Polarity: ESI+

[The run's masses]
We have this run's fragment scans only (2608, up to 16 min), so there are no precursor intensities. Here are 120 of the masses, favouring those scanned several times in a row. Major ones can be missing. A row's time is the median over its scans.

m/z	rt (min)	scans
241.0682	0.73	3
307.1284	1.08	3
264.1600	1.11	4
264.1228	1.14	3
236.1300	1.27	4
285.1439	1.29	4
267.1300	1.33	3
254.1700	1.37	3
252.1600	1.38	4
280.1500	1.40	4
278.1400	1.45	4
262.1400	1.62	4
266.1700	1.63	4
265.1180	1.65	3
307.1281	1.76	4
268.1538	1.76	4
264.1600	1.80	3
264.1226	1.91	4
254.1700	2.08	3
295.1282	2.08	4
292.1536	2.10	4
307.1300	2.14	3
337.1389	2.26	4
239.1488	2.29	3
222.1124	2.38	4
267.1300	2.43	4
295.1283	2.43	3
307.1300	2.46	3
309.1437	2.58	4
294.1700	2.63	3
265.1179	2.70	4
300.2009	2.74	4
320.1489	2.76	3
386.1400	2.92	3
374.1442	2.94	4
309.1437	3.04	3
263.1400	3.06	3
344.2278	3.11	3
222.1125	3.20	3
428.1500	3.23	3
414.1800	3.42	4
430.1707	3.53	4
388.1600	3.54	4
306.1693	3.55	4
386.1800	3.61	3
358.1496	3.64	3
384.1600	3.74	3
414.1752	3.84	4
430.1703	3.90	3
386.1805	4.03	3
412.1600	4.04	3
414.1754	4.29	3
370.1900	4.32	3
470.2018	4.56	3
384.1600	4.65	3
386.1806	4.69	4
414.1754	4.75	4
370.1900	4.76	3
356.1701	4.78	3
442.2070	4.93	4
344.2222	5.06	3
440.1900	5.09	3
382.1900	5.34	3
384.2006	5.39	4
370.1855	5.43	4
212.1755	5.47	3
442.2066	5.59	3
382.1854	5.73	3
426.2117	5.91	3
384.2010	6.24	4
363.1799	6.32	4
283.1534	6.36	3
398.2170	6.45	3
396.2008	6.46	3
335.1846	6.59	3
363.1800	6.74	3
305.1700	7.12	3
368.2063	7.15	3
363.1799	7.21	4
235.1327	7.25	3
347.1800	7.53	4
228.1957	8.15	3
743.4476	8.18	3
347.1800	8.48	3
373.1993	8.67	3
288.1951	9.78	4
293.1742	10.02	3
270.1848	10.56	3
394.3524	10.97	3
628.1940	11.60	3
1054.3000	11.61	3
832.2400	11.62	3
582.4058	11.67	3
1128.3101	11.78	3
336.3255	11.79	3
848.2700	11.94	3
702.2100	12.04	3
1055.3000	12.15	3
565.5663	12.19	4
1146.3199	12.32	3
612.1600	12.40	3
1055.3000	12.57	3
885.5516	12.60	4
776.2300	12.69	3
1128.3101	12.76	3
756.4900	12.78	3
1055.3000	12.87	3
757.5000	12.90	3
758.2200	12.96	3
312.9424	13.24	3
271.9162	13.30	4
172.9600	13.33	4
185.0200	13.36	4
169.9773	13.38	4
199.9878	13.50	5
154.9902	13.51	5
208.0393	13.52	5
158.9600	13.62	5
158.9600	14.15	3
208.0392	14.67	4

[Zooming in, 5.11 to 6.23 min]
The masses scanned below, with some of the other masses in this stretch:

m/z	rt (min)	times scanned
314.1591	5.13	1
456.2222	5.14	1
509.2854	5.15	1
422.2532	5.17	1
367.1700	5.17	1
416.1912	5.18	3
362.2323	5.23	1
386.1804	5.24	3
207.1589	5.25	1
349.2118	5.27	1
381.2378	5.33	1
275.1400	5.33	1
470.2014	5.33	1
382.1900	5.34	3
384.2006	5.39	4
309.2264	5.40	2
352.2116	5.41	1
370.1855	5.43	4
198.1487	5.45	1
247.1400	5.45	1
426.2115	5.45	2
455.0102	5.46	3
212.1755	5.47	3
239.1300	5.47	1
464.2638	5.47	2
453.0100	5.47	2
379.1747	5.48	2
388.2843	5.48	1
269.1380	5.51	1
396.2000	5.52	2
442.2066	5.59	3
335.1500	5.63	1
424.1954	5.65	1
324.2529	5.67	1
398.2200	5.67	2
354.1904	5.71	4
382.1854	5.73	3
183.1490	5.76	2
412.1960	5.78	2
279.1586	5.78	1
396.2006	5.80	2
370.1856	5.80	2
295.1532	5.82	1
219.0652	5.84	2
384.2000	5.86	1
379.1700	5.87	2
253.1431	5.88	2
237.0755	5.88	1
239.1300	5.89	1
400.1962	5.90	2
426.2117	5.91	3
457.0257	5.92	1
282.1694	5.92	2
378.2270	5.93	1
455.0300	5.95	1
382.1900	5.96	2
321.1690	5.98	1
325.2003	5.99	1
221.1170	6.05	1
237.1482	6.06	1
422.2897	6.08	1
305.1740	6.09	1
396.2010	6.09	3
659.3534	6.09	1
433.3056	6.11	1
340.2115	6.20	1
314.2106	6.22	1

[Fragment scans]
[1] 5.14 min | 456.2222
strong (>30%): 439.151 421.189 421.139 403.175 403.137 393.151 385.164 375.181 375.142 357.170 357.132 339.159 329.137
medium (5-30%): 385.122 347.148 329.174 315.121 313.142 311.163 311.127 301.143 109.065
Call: Ion C22H34NO9+, likely [M+NH4]+ of C22H30O9; structure open.
Annotated peaks: m/z 109.065 C7H9O+; m/z 311.127 C19H19O4+; m/z 311.163 C20H23O3+; m/z 313.142 C19H21O4+; m/z 329.137 C19H21O5+; m/z 329.174 C20H25O4+; m/z 339.159 C21H23O4+; m/z 347.148 C19H23O6+; m/z 357.132 C20H21O6+; m/z 357.170 C21H25O5+; m/z 375.142 C20H23O7+; m/z 375.181 C21H27O6+; m/z 385.164 C22H25O6+; m/z 403.175 C22H27O7+ (2 H2O + NH3 lost)

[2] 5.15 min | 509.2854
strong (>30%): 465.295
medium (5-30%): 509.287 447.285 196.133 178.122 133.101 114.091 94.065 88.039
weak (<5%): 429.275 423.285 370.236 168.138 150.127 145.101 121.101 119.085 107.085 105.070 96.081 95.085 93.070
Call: Ion formula probably C26H41N2O8+.
Annotated peaks: m/z 88.039 C3H6NO2+; m/z 94.065 C6H8N+; m/z 96.081 C6H10N+; m/z 114.091 C6H12NO+; m/z 119.085 C9H11+; m/z 178.122 C11H16NO+; m/z 196.133 C11H18NO2+; m/z 429.275 C25H37N2O4+ (CH4O4 lost); m/z 447.285 C25H39N2O5+ (CH2O3 lost); m/z 465.295 C25H41N2O6+ (CO2 lost); m/z 509.287 C26H41N2O8+ (precursor)

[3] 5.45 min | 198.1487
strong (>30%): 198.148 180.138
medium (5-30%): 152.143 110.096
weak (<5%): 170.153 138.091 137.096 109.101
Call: Composition C11H20NO2+; not identified further.
Annotated peaks: m/z 109.101 C8H13+ (C3H7NO2 lost); m/z 110.096 C7H12N+ (C4H8O2 lost); m/z 152.143 C10H18N+ (CH2O2 lost); m/z 180.138 C11H18NO+ (H2O lost); m/z 198.148 C11H20NO2+ (precursor)

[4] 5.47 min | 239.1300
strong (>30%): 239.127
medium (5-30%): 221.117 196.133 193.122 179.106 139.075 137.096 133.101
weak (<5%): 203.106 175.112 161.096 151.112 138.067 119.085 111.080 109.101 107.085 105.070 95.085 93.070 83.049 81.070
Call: Composition C13H19O4+; not identified further.
Annotated peaks: m/z 81.070 C6H9+; m/z 83.049 C5H7O+; m/z 93.070 C7H9+; m/z 95.085 C7H11+; m/z 105.070 C8H9+; m/z 107.085 C8H11+; m/z 109.101 C8H13+; m/z 111.080 C7H11O+; m/z 119.085 C9H11+; m/z 137.096 C9H13O+; m/z 138.067 C8H10O2+•; m/z 139.075 C8H11O2+; m/z 151.112 C10H15O+ (C3H4O3 lost); m/z 161.096 C11H13O+ (C2H6O3 lost); m/z 175.112 C12H15O+ (CH2O2 + H2O lost); m/z 179.106 C11H15O2+ (C2H4O2 lost); m/z 193.122 C12H17O2+ (CH2O2 lost); m/z 203.106 C13H15O2+ (2 H2O lost); m/z 221.117 C13H17O3+ (H2O lost); m/z 239.127 C13H19O4+ (precursor)

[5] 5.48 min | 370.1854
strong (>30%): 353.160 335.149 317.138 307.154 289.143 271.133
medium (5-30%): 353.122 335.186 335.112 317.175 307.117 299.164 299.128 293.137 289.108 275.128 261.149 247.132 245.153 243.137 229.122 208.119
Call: Ion C18H28NO7+, likely [M+NH4]+ of C18H24O7; structure open.
Annotated peaks: m/z 229.122 C15H17O2+; m/z 243.137 C16H19O2+; m/z 245.153 C16H21O2+; m/z 247.132 C15H19O3+; m/z 261.149 C16H21O3+; m/z 271.133 C17H19O3+; m/z 275.128 C16H19O4+; m/z 289.108 C16H17O5+; m/z 289.143 C17H21O4+; m/z 293.137 C16H21O5+ (C2H7NO2 lost); m/z 299.128 C18H19O4+; m/z 307.117 C16H19O6+; m/z 307.154 C17H23O5+ (CH5NO2 lost); m/z 317.138 C18H21O5+ (2 H2O + NH3 lost); m/z 335.149 C18H23O6+ (H2O + NH3 lost); m/z 353.160 C18H25O7+ (NH3 lost)

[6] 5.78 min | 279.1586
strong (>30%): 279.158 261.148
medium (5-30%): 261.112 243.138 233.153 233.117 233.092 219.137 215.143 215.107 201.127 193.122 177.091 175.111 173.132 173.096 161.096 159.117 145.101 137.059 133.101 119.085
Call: Composition C16H23O4+; not identified further.
Annotated peaks: m/z 119.085 C9H11+; m/z 137.059 C8H9O2+; m/z 159.117 C12H15+; m/z 161.096 C11H13O+; m/z 173.096 C12H13O+; m/z 173.132 C13H17+; m/z 175.111 C12H15O+; m/z 177.091 C11H13O2+; m/z 193.122 C12H17O2+ (C4H6O2 lost); m/z 201.127 C14H17O+ (C2H6O3 lost); m/z 215.107 C14H15O2+; m/z 215.143 C15H19O+ (CH2O2 + H2O lost); m/z 219.137 C14H19O2+ (C2H4O2 lost); m/z 233.117 C14H17O3+ (C2H6O lost); m/z 233.153 C15H21O2+ (CH2O2 lost); m/z 243.138 C16H19O2+ (2 H2O lost); m/z 261.148 C16H21O3+ (H2O lost); m/z 279.158 C16H23O4+ (precursor)

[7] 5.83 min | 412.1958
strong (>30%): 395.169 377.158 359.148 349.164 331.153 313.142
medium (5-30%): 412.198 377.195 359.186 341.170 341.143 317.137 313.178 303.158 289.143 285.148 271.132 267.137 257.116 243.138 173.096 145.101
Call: Ion C20H30NO8+, likely [M+NH4]+ of C20H26O8; structure open.
Annotated peaks: m/z 173.096 C12H13O+; m/z 243.138 C16H19O2+; m/z 267.137 C18H19O2+; m/z 271.132 C17H19O3+; m/z 285.148 C18H21O3+; m/z 289.143 C17H21O4+; m/z 303.158 C18H23O4+; m/z 313.142 C19H21O4+; m/z 317.137 C18H21O5+; m/z 331.153 C19H23O5+; m/z 349.164 C19H25O6+ (CH5NO2 lost); m/z 359.148 C20H23O6+ (2 H2O + NH3 lost); m/z 377.158 C20H25O7+ (H2O + NH3 lost); m/z 395.169 C20H27O8+ (NH3 lost); m/z 412.198 C20H30NO8+ (precursor)

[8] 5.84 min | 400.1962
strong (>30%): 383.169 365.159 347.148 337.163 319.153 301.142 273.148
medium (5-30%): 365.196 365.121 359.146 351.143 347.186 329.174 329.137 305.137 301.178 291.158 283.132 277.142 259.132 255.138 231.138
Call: Ion C19H30NO8+, likely [M+NH4]+ of C19H26O8; structure open.
Annotated peaks: m/z 231.138 C15H19O2+; m/z 255.138 C17H19O2+; m/z 259.132 C16H19O3+; m/z 273.148 C17H21O3+; m/z 277.142 C16H21O4+; m/z 283.132 C18H19O3+; m/z 291.158 C17H23O4+; m/z 301.142 C18H21O4+; m/z 305.137 C17H21O5+; m/z 319.153 C18H23O5+; m/z 329.137 C19H21O5+; m/z 337.163 C18H25O6+ (CH5NO2 lost); m/z 347.148 C19H23O6+ (2 H2O + NH3 lost); m/z 351.143 C18H23O7+; m/z 365.159 C19H25O7+ (H2O + NH3 lost); m/z 383.169 C19H27O8+ (NH3 lost)

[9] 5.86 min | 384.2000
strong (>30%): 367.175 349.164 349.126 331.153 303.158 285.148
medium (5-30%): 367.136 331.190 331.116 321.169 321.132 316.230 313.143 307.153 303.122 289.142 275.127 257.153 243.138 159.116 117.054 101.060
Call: Ion C19H30NO7+, likely [M+NH4]+ of C19H26O7; structure open.
Annotated peaks: m/z 101.060 C5H9O2+; m/z 117.054 C5H9O3+; m/z 159.116 C12H15+; m/z 243.138 C16H19O2+; m/z 257.153 C17H21O2+; m/z 275.127 C16H19O4+; m/z 285.148 C18H21O3+; m/z 289.142 C17H21O4+; m/z 303.122 C17H19O5+; m/z 303.158 C18H23O4+; m/z 307.153 C17H23O5+ (C2H7NO2 lost); m/z 313.143 C19H21O4+; m/z 321.132 C17H21O6+; m/z 321.169 C18H25O5+ (CH5NO2 lost); m/z 331.153 C19H23O5+ (2 H2O + NH3 lost); m/z 349.164 C19H25O6+ (H2O + NH3 lost); m/z 367.175 C19H27O7+ (NH3 lost)

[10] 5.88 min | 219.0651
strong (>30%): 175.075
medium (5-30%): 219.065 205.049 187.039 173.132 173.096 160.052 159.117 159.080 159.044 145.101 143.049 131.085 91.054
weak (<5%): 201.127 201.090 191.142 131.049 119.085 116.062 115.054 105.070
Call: Composition C12H11O4+; not identified further.
Annotated peaks: m/z 91.054 C7H7+; m/z 115.054 C9H7+; m/z 131.085 C10H11+ (C2O4 lost); m/z 143.049 C10H7O+ (C2H4O3 lost); m/z 159.044 C10H7O2+ (C2H4O2 lost); m/z 160.052 C10H8O2+•; m/z 175.075 C11H11O2+ (CO2 lost); m/z 187.039 C11H7O3+ (CH4O lost); m/z 205.049 C11H9O4+ (CH2 lost); m/z 219.065 C12H11O4+ (precursor)

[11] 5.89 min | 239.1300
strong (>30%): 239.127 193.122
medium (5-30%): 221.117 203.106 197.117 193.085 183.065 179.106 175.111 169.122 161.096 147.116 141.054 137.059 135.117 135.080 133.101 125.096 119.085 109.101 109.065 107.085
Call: Composition C13H19O4+; not identified further.
Annotated peaks: m/z 107.085 C8H11+; m/z 109.065 C7H9O+; m/z 109.101 C8H13+; m/z 119.085 C9H11+; m/z 125.096 C8H13O+; m/z 135.080 C9H11O+; m/z 135.117 C10H15+; m/z 137.059 C8H9O2+; m/z 141.054 C7H9O3+ (C6H10O lost); m/z 147.116 C11H15+ (C2H4O4 lost); m/z 161.096 C11H13O+ (C2H6O3 lost); m/z 169.122 C10H17O2+ (C3H2O2 lost); m/z 175.111 C12H15O+ (CH2O2 + H2O lost); m/z 179.106 C11H15O2+ (C2H4O2 lost); m/z 183.065 C9H11O4+ (C4H8 lost); m/z 193.085 C11H13O3+ (C2H6O lost); m/z 193.122 C12H17O2+ (CH2O2 lost); m/z 197.117 C11H17O3+ (C2H2O lost); m/z 203.106 C13H15O2+ (2 H2O lost); m/z 221.117 C13H17O3+ (H2O lost); m/z 239.127 C13H19O4+ (precursor)

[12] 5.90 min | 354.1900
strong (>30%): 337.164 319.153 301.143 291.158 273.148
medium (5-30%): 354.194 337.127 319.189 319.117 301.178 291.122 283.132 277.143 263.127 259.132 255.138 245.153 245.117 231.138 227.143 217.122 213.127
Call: Composition C18H28NO6+; not identified further.
Annotated peaks: m/z 213.127 C15H17O+; m/z 217.122 C14H17O2+; m/z 227.143 C16H19O+; m/z 231.138 C15H19O2+; m/z 245.117 C15H17O3+; m/z 245.153 C16H21O2+; m/z 255.138 C17H19O2+; m/z 259.132 C16H19O3+; m/z 263.127 C15H19O4+ (C3H9NO2 lost); m/z 273.148 C17H21O3+; m/z 277.143 C16H21O4+ (C2H7NO2 lost); m/z 283.132 C18H19O3+; m/z 291.122 C16H19O5+; m/z 291.158 C17H23O4+ (CH5NO2 lost); m/z 301.143 C18H21O4+ (2 H2O + NH3 lost); m/z 319.153 C18H23O5+ (H2O + NH3 lost); m/z 337.164 C18H25O6+ (NH3 lost); m/z 354.194 C18H28NO6+ (precursor)

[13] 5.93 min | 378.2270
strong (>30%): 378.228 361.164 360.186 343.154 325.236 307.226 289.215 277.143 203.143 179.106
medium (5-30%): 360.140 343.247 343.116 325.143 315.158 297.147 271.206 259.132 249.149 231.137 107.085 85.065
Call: Ion formula probably C21H32NO5+.
Annotated peaks: m/z 85.065 C5H9O+; m/z 107.085 C8H11+; m/z 179.106 C11H15O2+; m/z 203.143 C14H19O+; m/z 231.137 C15H19O2+; m/z 249.149 C15H21O3+; m/z 259.132 C16H19O3+; m/z 271.206 C19H27O+; m/z 277.143 C16H21O4+; m/z 289.215 C19H29O2+ (C2H3NO3 lost); m/z 307.226 C19H31O3+ (C2HNO2 lost); m/z 315.158 C19H23O4+; m/z 378.228 C21H32NO5+ (precursor)

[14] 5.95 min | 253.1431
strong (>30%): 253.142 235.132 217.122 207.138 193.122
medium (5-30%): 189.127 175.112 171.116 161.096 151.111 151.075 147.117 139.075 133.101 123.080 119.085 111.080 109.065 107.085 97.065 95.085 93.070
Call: Ion C14H21O4+, likely [M+H]+ of C14H20O4; structure open.
Annotated peaks: m/z 93.070 C7H9+; m/z 95.085 C7H11+; m/z 97.065 C6H9O+; m/z 107.085 C8H11+; m/z 109.065 C7H9O+; m/z 111.080 C7H11O+; m/z 119.085 C9H11+; m/z 123.080 C8H11O+; m/z 139.075 C8H11O2+; m/z 147.117 C11H15+; m/z 151.075 C9H11O2+; m/z 151.111 C10H15O+; m/z 161.096 C11H13O+ (C3H8O3 lost); m/z 171.116 C13H15+; m/z 175.112 C12H15O+ (C2H6O3 lost); m/z 189.127 C13H17O+ (CH2O2 + H2O lost); m/z 193.122 C12H17O2+ (C2H4O2 lost); m/z 207.138 C13H19O2+ (CH2O2 lost); m/z 217.122 C14H17O2+ (2 H2O lost); m/z 235.132 C14H19O3+ (H2O lost); m/z 253.142 C14H21O4+ (precursor)

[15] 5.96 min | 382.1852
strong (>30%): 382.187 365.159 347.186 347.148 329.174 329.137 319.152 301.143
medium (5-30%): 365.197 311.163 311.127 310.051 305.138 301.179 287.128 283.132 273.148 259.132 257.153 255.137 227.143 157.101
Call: Composition C19H28NO7+; not identified further.
Annotated peaks: m/z 157.101 C12H13+; m/z 227.143 C16H19O+; m/z 255.137 C17H19O2+; m/z 257.153 C17H21O2+; m/z 259.132 C16H19O3+; m/z 273.148 C17H21O3+; m/z 283.132 C18H19O3+; m/z 287.128 C17H19O4+; m/z 301.143 C18H21O4+; m/z 305.138 C17H21O5+ (C2H7NO2 lost); m/z 311.127 C19H19O4+; m/z 319.152 C18H23O5+ (CH5NO2 lost); m/z 329.137 C19H21O5+ (2 H2O + NH3 lost); m/z 347.148 C19H23O6+ (H2O + NH3 lost); m/z 365.159 C19H25O7+ (NH3 lost); m/z 382.187 C19H28NO7+ (precursor)

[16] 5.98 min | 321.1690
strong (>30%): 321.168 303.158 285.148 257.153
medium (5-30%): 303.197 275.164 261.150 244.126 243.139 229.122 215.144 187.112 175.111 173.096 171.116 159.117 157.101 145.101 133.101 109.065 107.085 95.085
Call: Composition C18H25O5+; not identified further.
Annotated peaks: m/z 95.085 C7H11+; m/z 107.085 C8H11+; m/z 109.065 C7H9O+; m/z 157.101 C12H13+; m/z 159.117 C12H15+; m/z 171.116 C13H15+; m/z 173.096 C12H13O+; m/z 175.111 C12H15O+; m/z 187.112 C13H15O+; m/z 229.122 C15H17O2+ (C3H8O3 lost); m/z 257.153 C17H21O2+ (CH2O2 + H2O lost); m/z 275.164 C17H23O3+ (CH2O2 lost); m/z 285.148 C18H21O3+ (2 H2O lost); m/z 303.158 C18H23O4+ (H2O lost); m/z 321.168 C18H25O5+ (precursor)

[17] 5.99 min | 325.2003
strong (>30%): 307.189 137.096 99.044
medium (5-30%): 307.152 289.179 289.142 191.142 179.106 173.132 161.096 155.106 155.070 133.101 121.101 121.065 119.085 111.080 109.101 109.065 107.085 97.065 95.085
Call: Composition C18H29O5+; not identified further.
Annotated peaks: m/z 95.085 C7H11+; m/z 97.065 C6H9O+; m/z 99.044 C5H7O2+; m/z 107.085 C8H11+; m/z 109.065 C7H9O+; m/z 109.101 C8H13+; m/z 111.080 C7H11O+; m/z 119.085 C9H11+; m/z 121.065 C8H9O+; m/z 121.101 C9H13+; m/z 137.096 C9H13O+; m/z 155.070 C8H11O3+; m/z 155.106 C9H15O2+; m/z 161.096 C11H13O+; m/z 173.132 C13H17+; m/z 179.106 C11H15O2+; m/z 191.142 C13H19O+; m/z 289.179 C18H25O3+ (2 H2O lost); m/z 307.189 C18H27O4+ (H2O lost)

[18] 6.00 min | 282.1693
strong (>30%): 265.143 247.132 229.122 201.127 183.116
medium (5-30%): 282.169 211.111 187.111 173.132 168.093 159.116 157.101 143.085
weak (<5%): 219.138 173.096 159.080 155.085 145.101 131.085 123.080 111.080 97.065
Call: Ion C15H24NO4+, likely [M+NH4]+ of C15H20O4; structure open. Class: Prenol lipids.
Annotated peaks: m/z 143.085 C11H11+; m/z 155.085 C12H11+; m/z 157.101 C12H13+; m/z 159.116 C12H15+; m/z 173.132 C13H17+; m/z 183.116 C14H15+; m/z 187.111 C13H15O+; m/z 201.127 C14H17O+; m/z 211.111 C15H15O+; m/z 229.122 C15H17O2+ (2 H2O + NH3 lost); m/z 247.132 C15H19O3+ (H2O + NH3 lost); m/z 265.143 C15H21O4+ (NH3 lost); m/z 282.169 C15H24NO4+ (precursor)

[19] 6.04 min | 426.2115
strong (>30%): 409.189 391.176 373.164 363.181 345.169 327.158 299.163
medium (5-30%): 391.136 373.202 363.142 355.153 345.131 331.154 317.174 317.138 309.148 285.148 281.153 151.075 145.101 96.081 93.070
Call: Composition C21H32NO8+; not identified further.
Annotated peaks: m/z 93.070 C7H9+; m/z 151.075 C9H11O2+; m/z 281.153 C19H21O2+; m/z 285.148 C18H21O3+; m/z 299.163 C19H23O3+; m/z 309.148 C20H21O3+; m/z 317.138 C18H21O5+; m/z 317.174 C19H25O4+; m/z 327.158 C20H23O4+; m/z 331.154 C19H23O5+; m/z 345.131 C19H21O6+; m/z 345.169 C20H25O5+; m/z 355.153 C21H23O5+; m/z 363.142 C19H23O7+; m/z 373.164 C21H25O6+ (2 H2O + NH3 lost); m/z 391.176 C21H27O7+ (H2O + NH3 lost)

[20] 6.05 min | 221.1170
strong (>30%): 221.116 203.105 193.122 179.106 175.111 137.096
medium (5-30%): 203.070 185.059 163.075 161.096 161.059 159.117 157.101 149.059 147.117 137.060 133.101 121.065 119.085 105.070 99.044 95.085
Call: Composition C13H17O3+; not identified further.
Annotated peaks: m/z 95.085 C7H11+; m/z 99.044 C5H7O2+; m/z 105.070 C8H9+; m/z 119.085 C9H11+; m/z 121.065 C8H9O+; m/z 137.060 C8H9O2+ (C5H8O lost); m/z 137.096 C9H13O+ (C4H4O2 lost); m/z 147.117 C11H15+ (C2H2O3 lost); m/z 149.059 C9H9O2+ (C4H8O lost); m/z 157.101 C12H13+ (CH2O2 + H2O lost); m/z 159.117 C12H15+ (CH2O3 lost); m/z 161.059 C10H9O2+ (C3H8O lost); m/z 161.096 C11H13O+ (C2H4O2 lost); m/z 163.075 C10H11O2+ (C3H6O lost); m/z 175.111 C12H15O+ (CH2O2 lost); m/z 179.106 C11H15O2+ (C2H2O lost); m/z 193.122 C12H17O2+ (CO lost); m/z 221.116 C13H17O3+ (precursor)

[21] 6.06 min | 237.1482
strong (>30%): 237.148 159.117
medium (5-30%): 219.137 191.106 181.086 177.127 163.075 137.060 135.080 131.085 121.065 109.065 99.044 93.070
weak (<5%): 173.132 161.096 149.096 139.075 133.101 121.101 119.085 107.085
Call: Ion C14H21O3+, likely [M+H]+ of C14H20O3; structure open.
Annotated peaks: m/z 93.070 C7H9+; m/z 99.044 C5H7O2+; m/z 107.085 C8H11+; m/z 109.065 C7H9O+; m/z 119.085 C9H11+; m/z 121.065 C8H9O+; m/z 121.101 C9H13+; m/z 131.085 C10H11+; m/z 135.080 C9H11O+; m/z 137.060 C8H9O2+; m/z 139.075 C8H11O2+ (C6H10O lost); m/z 149.096 C10H13O+ (C4H8O2 lost); m/z 159.117 C12H15+ (C2H6O3 lost); m/z 161.096 C11H13O+ (C3H8O2 lost); m/z 163.075 C10H11O2+ (C4H10O lost); m/z 173.132 C13H17+ (CH2O2 + H2O lost); m/z 177.127 C12H17O+ (C2H4O2 lost); m/z 181.086 C10H13O3+ (C4H8 lost); m/z 191.106 C12H15O2+ (C2H6O lost); m/z 219.137 C14H19O2+ (H2O lost); m/z 237.148 C14H21O3+ (precursor)

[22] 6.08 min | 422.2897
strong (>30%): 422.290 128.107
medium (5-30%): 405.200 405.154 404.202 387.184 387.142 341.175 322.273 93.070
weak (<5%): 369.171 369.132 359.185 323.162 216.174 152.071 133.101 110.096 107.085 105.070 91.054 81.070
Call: Ion formula probably C24H40NO5+.
Annotated peaks: m/z 93.070 C7H9+; m/z 128.107 C7H14NO+; m/z 322.273 C20H36NO2+; m/z 422.290 C24H40NO5+ (precursor)

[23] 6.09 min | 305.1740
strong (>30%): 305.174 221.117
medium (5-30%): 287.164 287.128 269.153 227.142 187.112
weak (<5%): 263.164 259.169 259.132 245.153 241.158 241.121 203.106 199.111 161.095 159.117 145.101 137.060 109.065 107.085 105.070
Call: Composition C18H25O4+; not identified further.
Annotated peaks: m/z 105.070 C8H9+; m/z 107.085 C8H11+; m/z 109.065 C7H9O+; m/z 137.060 C8H9O2+; m/z 159.117 C12H15+; m/z 161.095 C11H13O+; m/z 187.112 C13H15O+; m/z 199.111 C14H15O+; m/z 203.106 C13H15O2+; m/z 221.117 C13H17O3+ (C5H8O lost); m/z 227.142 C16H19O+ (C2H6O3 lost); m/z 241.121 C16H17O2+; m/z 241.158 C17H21O+ (CH2O2 + H2O lost); m/z 245.153 C16H21O2+ (C2H4O2 lost); m/z 259.132 C16H19O3+ (C2H6O lost); m/z 259.169 C17H23O2+ (CH2O2 lost); m/z 263.164 C16H23O3+ (C2H2O lost); m/z 269.153 C18H21O2+ (2 H2O lost); m/z 287.164 C18H23O3+ (H2O lost); m/z 305.174 C18H25O4+ (precursor)

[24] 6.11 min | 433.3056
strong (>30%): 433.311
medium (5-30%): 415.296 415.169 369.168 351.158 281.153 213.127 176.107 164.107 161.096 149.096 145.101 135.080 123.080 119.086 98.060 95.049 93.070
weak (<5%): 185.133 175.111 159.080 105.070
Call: Precursor loses H2O to 415.296. Low-mass fragments fit 164.107 C10H14NO+, 149.096 C10H13O+, 135.080 C9H11O+, 123.080 C8H11O+, 119.086 C9H11+, 105.070 C8H9+, 98.060 C5H8NO+, 95.049 C6H7O+, 93.070 C7H9+. Formula: undetermined. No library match.

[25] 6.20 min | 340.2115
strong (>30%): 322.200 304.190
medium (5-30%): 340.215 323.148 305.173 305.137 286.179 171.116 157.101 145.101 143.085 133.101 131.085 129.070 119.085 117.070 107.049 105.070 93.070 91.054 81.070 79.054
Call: Composition C18H30NO5+; not identified further.
Annotated peaks: m/z 79.054 C6H7+; m/z 81.070 C6H9+; m/z 91.054 C7H7+; m/z 93.070 C7H9+; m/z 105.070 C8H9+; m/z 107.049 C7H7O+; m/z 117.070 C9H9+; m/z 119.085 C9H11+; m/z 129.070 C10H9+; m/z 131.085 C10H11+; m/z 143.085 C11H11+; m/z 157.101 C12H13+; m/z 171.116 C13H15+; m/z 286.179 C18H24NO2+ (3 H2O lost); m/z 304.190 C18H26NO3+ (2 H2O lost); m/z 305.173 C18H25O4+ (H2O + NH3 lost); m/z 322.200 C18H28NO4+ (H2O lost); m/z 340.215 C18H30NO5+ (precursor)

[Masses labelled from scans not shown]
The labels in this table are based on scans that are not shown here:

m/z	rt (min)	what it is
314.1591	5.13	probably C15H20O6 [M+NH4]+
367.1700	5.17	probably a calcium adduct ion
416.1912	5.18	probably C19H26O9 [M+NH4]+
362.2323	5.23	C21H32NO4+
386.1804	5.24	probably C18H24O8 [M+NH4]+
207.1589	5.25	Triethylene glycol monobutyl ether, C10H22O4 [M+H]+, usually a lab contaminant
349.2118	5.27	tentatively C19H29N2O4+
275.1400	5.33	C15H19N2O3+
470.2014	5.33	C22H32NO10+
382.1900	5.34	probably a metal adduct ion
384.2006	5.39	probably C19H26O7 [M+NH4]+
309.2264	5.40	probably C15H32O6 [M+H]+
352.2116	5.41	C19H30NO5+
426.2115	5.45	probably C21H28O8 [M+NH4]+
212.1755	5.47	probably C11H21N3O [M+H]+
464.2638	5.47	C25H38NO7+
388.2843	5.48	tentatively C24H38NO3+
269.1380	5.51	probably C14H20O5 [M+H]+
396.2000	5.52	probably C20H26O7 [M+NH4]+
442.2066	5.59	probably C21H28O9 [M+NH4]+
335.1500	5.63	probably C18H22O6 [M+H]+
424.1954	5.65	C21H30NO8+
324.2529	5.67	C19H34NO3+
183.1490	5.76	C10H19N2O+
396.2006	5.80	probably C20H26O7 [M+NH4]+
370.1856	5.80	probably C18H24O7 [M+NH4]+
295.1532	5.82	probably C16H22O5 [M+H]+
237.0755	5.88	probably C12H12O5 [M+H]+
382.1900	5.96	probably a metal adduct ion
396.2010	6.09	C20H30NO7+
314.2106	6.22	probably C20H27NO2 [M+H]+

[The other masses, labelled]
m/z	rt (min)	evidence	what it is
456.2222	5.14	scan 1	probably C22H30O9 [M+NH4]+
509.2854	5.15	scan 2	tentatively C26H41N2O8+
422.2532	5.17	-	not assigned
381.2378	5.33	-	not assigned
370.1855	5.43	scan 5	probably C18H24O7 [M+NH4]+
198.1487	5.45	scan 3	C11H20NO2+
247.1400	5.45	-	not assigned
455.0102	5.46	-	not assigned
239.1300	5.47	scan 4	C13H19O4+
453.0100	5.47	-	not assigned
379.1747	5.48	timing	probably [M+H]+ of the molecule that gives 396.2000 (C20H26O7)
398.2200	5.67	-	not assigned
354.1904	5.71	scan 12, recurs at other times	C18H28NO6+ (perhaps background, or a peak's tail)
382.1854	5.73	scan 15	C19H28NO7+
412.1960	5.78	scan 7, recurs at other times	probably C20H26O8 [M+NH4]+ (perhaps background, or a peak's tail)
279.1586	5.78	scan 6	C16H23O4+
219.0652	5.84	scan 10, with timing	probably [M+H-H2O]+ of the molecule that gives 237.0755 (C12H12O5)
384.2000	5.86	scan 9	probably C19H26O7 [M+NH4]+
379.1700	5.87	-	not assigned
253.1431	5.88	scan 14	probably C14H20O4 [M+H]+
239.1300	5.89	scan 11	C13H19O4+
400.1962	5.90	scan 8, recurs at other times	probably C19H26O8 [M+NH4]+ (perhaps background, or a peak's tail)
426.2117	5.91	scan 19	C21H32NO8+
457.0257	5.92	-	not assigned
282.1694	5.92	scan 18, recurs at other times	probably C15H20O4 [M+NH4]+ (perhaps background, or a peak's tail)
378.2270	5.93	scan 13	tentatively C21H32NO5+
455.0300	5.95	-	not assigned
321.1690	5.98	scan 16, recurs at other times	C18H25O5+ (perhaps background, or a peak's tail)
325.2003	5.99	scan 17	C18H29O5+
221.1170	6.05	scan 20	C13H17O3+
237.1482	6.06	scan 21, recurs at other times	probably C14H20O3 [M+H]+ (perhaps background, or a peak's tail)
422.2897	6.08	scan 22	tentatively C24H40NO5+
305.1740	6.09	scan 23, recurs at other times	C18H25O4+ (perhaps background, or a peak's tail)
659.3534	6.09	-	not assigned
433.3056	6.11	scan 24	not assigned
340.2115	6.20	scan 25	C18H30NO5+

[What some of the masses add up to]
- At 5.52 min, 2 masses probably come from one molecule, C20H26O7: 396.2000 [M+NH4]+ and 379.1747 [M+H]+.
- At 5.88 min, 2 masses probably come from one molecule, C12H12O5: 237.0755 [M+H]+ and 219.0652 [M+H-H2O]+.